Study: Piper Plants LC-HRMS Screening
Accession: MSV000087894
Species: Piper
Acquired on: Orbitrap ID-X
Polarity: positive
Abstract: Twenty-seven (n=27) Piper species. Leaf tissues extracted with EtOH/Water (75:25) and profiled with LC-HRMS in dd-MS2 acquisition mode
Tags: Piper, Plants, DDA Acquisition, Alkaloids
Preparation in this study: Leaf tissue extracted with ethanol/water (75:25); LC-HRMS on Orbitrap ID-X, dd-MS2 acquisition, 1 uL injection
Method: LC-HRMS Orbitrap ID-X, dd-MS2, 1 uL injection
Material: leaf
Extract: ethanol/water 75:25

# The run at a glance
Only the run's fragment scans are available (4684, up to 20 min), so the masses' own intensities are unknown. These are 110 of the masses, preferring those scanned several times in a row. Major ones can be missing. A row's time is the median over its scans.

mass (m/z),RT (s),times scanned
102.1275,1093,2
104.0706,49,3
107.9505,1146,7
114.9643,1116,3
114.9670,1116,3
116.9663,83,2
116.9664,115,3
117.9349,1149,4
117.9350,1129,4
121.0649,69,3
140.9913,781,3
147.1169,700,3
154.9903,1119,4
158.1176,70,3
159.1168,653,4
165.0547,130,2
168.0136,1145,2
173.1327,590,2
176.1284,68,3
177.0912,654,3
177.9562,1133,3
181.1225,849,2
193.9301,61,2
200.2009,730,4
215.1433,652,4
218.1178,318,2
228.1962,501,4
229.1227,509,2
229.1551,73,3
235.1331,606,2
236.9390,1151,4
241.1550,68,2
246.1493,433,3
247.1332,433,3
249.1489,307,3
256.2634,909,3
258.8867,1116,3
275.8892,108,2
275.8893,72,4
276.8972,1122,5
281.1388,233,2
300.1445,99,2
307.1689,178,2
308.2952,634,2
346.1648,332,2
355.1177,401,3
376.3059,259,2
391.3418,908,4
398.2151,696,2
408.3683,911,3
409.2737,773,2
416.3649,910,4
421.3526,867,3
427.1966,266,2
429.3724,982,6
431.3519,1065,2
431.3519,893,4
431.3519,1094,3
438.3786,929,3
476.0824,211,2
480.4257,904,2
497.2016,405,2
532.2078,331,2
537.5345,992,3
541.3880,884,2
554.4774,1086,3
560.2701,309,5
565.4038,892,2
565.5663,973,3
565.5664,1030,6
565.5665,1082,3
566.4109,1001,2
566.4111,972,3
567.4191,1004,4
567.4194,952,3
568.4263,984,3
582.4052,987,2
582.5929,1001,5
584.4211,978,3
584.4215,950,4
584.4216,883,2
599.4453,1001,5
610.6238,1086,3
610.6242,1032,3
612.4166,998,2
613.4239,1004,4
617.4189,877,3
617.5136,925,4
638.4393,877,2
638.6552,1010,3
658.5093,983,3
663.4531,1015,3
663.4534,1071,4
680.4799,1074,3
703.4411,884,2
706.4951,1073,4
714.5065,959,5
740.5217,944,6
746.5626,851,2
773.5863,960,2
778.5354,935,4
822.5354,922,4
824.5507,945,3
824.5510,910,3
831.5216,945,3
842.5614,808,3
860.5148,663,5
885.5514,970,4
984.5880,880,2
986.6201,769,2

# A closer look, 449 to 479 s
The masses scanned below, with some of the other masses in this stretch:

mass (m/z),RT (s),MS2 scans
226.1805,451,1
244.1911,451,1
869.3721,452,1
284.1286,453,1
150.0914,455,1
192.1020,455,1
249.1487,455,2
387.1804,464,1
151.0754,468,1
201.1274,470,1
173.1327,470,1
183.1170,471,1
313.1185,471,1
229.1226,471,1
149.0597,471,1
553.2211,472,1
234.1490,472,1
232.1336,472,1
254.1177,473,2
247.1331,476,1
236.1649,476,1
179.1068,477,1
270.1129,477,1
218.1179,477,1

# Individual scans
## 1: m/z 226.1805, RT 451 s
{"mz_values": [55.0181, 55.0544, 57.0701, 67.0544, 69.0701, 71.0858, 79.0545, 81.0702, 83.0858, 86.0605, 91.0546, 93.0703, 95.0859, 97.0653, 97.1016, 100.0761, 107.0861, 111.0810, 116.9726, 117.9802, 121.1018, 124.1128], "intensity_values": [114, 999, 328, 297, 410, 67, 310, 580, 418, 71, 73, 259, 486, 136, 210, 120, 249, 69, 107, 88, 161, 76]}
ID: Assigned ions: 81.0702 C6H9+, 55.0544 C4H7+. Composition C13H24NO2+; not identified further.

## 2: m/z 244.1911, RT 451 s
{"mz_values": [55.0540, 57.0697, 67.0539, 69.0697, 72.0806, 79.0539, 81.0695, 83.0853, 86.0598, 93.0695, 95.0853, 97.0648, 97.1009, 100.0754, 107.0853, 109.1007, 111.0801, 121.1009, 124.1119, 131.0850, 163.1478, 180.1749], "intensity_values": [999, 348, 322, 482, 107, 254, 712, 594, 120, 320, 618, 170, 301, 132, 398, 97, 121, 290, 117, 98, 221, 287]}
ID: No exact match. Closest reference: Brassylic acid, O=C(O)CCCCCCCCCCCC(=O)O ([M+H]+ 245.1747), shifted by -0.9840 (+HN -O). (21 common, 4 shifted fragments) Ion C13H26NO3+, neutral C13H25NO3. Probably O replaced by NH (such as acid to amide); the site is not known. The link is tentative.

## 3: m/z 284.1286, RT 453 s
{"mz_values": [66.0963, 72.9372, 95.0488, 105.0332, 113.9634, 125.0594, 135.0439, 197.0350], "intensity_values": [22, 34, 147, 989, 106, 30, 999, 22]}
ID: Assigned ions: 135.0439 C8H7O2+, 105.0332 C7H5O+, 95.0488 C6H7O+. Tentative composition C17H18NO3+.

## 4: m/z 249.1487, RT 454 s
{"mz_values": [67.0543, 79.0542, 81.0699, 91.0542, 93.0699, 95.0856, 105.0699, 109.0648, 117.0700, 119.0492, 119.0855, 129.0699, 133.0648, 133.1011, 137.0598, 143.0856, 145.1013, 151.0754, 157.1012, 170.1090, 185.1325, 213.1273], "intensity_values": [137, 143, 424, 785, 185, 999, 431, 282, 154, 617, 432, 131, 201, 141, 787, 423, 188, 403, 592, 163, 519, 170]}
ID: Peaks explained: 185.1325 C14H17+, 157.1012 C12H13+, 137.0598 C8H9O2+, 119.0492 C8H7O+, 95.0856 C7H11+, 91.0542 C7H7+. Composition C15H21O3+; not identified further.

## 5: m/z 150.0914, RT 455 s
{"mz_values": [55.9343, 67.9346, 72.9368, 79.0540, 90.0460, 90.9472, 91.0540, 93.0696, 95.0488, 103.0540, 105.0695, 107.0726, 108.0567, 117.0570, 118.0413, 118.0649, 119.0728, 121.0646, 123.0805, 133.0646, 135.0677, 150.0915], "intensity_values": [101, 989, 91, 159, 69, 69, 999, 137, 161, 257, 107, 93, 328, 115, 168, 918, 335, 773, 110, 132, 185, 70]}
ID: Fragment formulas: 118.0649 C8H8N+, 91.0540 C7H7+. Composition C9H12NO+; not identified further. Possibly formed in the source.

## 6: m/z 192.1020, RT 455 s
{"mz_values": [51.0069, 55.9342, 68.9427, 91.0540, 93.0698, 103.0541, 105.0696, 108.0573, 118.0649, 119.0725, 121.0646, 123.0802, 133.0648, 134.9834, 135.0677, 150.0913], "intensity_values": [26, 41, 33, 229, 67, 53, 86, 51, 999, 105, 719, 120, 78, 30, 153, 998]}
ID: Peaks explained: 150.0913 C9H12NO+, 121.0646 C8H9O+, 118.0649 C8H8N+. Composition C11H14NO2+; not identified further.

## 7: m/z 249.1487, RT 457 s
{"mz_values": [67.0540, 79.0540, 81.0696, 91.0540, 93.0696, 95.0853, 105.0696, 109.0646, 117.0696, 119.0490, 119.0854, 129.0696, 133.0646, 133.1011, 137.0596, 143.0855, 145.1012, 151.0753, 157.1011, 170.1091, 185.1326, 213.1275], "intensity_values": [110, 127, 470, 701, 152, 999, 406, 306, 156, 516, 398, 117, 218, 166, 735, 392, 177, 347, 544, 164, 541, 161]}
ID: Fragment formulas: 185.1326 C14H17+, 157.1011 C12H13+, 137.0596 C8H9O2+, 119.0490 C8H7O+, 95.0853 C7H11+, 91.0540 C7H7+. Composition C15H21O3+; not identified further.

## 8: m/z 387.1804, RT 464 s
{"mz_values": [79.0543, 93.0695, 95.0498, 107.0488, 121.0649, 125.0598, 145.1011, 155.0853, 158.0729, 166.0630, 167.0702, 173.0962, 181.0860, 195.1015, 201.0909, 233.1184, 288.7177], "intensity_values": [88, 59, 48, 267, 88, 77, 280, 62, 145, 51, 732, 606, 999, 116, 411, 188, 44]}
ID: Fragments: 181.0860 C10H13O3+, 167.0702 C9H11O3+. [M+H-H2O]+, C22H28O7, COc1cc(C2OC(c3cc(OC)c(O)c(OC)c3)C(C)C2C)cc(OC)c1O, Fragransin B2 [level 2]

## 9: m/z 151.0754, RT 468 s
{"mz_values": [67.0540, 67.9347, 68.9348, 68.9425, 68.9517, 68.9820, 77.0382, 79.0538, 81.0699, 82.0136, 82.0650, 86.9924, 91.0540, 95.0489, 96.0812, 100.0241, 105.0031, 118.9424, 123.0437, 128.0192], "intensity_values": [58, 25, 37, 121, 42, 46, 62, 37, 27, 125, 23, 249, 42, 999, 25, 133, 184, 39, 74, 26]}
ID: Fragments: 123.0437 C7H7O2+, 95.0489 C6H7O+, 77.0382 C6H5+, 67.0540 C5H7+. Composition C9H11O2+; not identified further.

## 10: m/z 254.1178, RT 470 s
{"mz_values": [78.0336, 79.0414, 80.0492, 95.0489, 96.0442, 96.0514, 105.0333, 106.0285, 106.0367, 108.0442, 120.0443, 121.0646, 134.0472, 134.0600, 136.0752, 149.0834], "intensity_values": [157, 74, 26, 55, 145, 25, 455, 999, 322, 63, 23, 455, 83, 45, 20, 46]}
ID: Assigned product ions: 121.0646 C8H9O+, 108.0442 C6H6NO+, 106.0285 C6H4NO+, 105.0333 C7H5O+, 96.0442 C5H6NO+, 78.0336 C5H4N+. Tentative composition C16H16NO2+.

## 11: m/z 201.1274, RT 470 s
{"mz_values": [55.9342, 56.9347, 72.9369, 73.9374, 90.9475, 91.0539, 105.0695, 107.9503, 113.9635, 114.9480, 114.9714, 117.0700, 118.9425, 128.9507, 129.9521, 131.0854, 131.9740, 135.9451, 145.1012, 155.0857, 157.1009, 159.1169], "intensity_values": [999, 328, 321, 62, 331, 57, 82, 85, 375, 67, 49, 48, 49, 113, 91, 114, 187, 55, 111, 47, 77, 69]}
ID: Composition C14H17O+; not identified further. Possibly formed in the source. Some main peaks are unassigned, so the spectrum may be mixed.

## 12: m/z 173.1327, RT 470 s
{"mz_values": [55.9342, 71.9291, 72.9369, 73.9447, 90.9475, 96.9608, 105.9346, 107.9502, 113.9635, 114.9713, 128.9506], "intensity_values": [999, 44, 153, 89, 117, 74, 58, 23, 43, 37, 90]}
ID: Reads as inorganic or metal-containing ion.

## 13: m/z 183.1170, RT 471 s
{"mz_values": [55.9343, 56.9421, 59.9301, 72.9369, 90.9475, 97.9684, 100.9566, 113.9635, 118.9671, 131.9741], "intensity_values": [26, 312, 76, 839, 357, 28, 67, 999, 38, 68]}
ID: Composition C14H15+; not identified further. Possibly formed in the source. Some main peaks are unassigned, so the spectrum may be mixed.

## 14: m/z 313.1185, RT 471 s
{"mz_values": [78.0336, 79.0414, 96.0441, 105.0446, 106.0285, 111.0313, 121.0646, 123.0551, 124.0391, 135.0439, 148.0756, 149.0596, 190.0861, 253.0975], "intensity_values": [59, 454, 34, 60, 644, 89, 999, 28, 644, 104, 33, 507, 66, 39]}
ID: Peaks explained: 124.0391 C6H6NO2+, 121.0646 C8H9O+, 106.0285 C6H4NO+. C17H17N2O4+; most likely C17H16N2O4 as [M+H]+. No structure assigned.

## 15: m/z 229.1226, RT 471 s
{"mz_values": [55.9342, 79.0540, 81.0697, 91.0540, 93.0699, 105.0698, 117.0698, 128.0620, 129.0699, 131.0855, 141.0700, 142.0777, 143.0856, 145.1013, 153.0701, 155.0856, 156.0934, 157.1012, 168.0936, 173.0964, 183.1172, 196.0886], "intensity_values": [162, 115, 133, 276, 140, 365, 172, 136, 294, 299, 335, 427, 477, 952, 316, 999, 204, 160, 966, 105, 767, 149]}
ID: Assigned product ions: 183.1172 C14H15+, 155.0856 C12H11+, 145.1013 C11H13+, 143.0856 C11H11+, 141.0700 C11H9+, 105.0698 C8H9+. Composition C15H17O2+; not identified further.

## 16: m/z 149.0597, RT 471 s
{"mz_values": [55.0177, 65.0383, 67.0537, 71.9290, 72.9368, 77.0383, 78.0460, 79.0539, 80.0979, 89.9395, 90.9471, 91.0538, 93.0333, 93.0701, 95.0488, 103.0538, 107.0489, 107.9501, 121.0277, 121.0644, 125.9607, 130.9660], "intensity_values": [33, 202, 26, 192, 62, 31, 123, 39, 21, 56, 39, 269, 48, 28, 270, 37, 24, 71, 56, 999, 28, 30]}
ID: Composition C9H9O2+; not identified further.

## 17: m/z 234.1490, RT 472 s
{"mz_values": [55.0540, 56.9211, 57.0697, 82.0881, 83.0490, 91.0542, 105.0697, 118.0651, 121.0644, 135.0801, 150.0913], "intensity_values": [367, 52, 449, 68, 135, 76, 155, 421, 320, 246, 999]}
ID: Fragments: 150.0913 C9H12NO+, 118.0651 C8H8N+, 57.0697 C4H9+. Composition C14H20NO2+; not identified further. Class: Phenol ethers.

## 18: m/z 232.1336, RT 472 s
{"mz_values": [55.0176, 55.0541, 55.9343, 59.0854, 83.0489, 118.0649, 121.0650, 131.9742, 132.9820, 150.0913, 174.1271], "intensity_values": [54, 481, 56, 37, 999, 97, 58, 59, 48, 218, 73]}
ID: Assigned product ions: 150.0913 C9H12NO+, 118.0649 C8H8N+, 83.0489 C5H7O+, 55.0541 C4H7+. C14H18NO2+; most likely C14H17NO2 as [M+H]+. No structure assigned.

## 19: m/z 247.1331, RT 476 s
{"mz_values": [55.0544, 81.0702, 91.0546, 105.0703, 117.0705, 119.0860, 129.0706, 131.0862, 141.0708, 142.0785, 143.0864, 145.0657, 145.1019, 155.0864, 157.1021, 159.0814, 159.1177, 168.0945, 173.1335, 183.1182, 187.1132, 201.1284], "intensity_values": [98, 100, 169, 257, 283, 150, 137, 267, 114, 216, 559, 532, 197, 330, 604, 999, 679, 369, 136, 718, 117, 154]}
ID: Composition C15H19O3+; not identified further. Another ion of the same compound would help confirm this.

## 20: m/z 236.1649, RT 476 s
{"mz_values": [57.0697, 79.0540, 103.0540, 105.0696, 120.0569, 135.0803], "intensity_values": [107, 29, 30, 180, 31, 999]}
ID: Fragments: 135.0803 C9H11O+, 105.0696 C8H9+. Composition C14H22NO2+; not identified further.

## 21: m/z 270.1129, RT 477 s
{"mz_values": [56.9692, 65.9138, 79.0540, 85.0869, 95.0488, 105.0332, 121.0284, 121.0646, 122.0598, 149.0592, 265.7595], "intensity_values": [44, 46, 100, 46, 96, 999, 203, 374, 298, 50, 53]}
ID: Peaks explained: 122.0598 C7H8NO+, 121.0646 C8H9O+, 105.0332 C7H5O+. C16H16NO3+; most likely C16H15NO3 as [M+H]+. No structure assigned.
Structure candidates for C16H15NO3 [M+H]+, most likely first:
- 16% COc1ccc(CC(=O)NC(=O)c2ccccc2)cc1 (in silico)
- 84% something else

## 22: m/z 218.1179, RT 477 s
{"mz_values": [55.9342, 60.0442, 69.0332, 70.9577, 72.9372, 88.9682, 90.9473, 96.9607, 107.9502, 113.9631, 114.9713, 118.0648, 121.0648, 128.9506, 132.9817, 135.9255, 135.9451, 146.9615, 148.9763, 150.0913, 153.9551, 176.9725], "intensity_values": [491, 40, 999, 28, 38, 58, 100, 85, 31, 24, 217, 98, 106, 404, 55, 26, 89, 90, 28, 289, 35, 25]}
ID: Assigned ions: 150.0913 C9H12NO+, 69.0332 C4H5O+. Composition C13H16NO2+; not identified further. Class: Phenol ethers.
Structure candidates for C13H17NO3 [M+H-H2O]+, most likely first:
- 7% COc1ccc(C(O)CNC(=O)C2CC2)cc1
- 3% COc1ccccc1C(O)CNC(=O)C1CC1
- 90% something else

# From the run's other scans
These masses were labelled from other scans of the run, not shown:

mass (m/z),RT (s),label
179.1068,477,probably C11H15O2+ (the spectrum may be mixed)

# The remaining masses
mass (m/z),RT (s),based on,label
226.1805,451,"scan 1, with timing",probably [M+H-H2O]+ of the molecule that gives 244.1911 (C13H25NO3)
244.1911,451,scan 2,probably C13H25NO3 [M+H]+
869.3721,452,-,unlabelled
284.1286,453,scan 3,tentatively C17H18NO3+
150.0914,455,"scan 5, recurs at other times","C9H12NO+ (perhaps background, or a peak's tail)"
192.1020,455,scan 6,C11H14NO2+
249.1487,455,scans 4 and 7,C15H21O3+
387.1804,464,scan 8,"putatively Fragransin B2, C22H28O7 [M+H-H2O]+"
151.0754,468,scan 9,C9H11O2+
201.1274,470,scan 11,probably C14H17O+ (the spectrum may be mixed)
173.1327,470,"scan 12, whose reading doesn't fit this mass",unlabelled
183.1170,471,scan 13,probably C14H15+ (the spectrum may be mixed)
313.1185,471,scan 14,probably C17H16N2O4 [M+H]+
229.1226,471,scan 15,C15H17O2+
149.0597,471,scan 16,C9H9O2+
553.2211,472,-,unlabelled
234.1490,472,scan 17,C14H20NO2+
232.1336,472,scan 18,probably C14H17NO2 [M+H]+
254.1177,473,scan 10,tentatively C16H16NO2+
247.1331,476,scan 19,probably C15H19O3+
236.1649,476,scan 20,C14H22NO2+
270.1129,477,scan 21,probably C16H15NO3 [M+H]+
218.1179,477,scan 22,C13H16NO2+

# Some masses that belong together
- At 451 s, 2 masses probably come from one molecule, C13H25NO3: 244.1911 [M+H]+ and 226.1805 [M+H-H2O]+.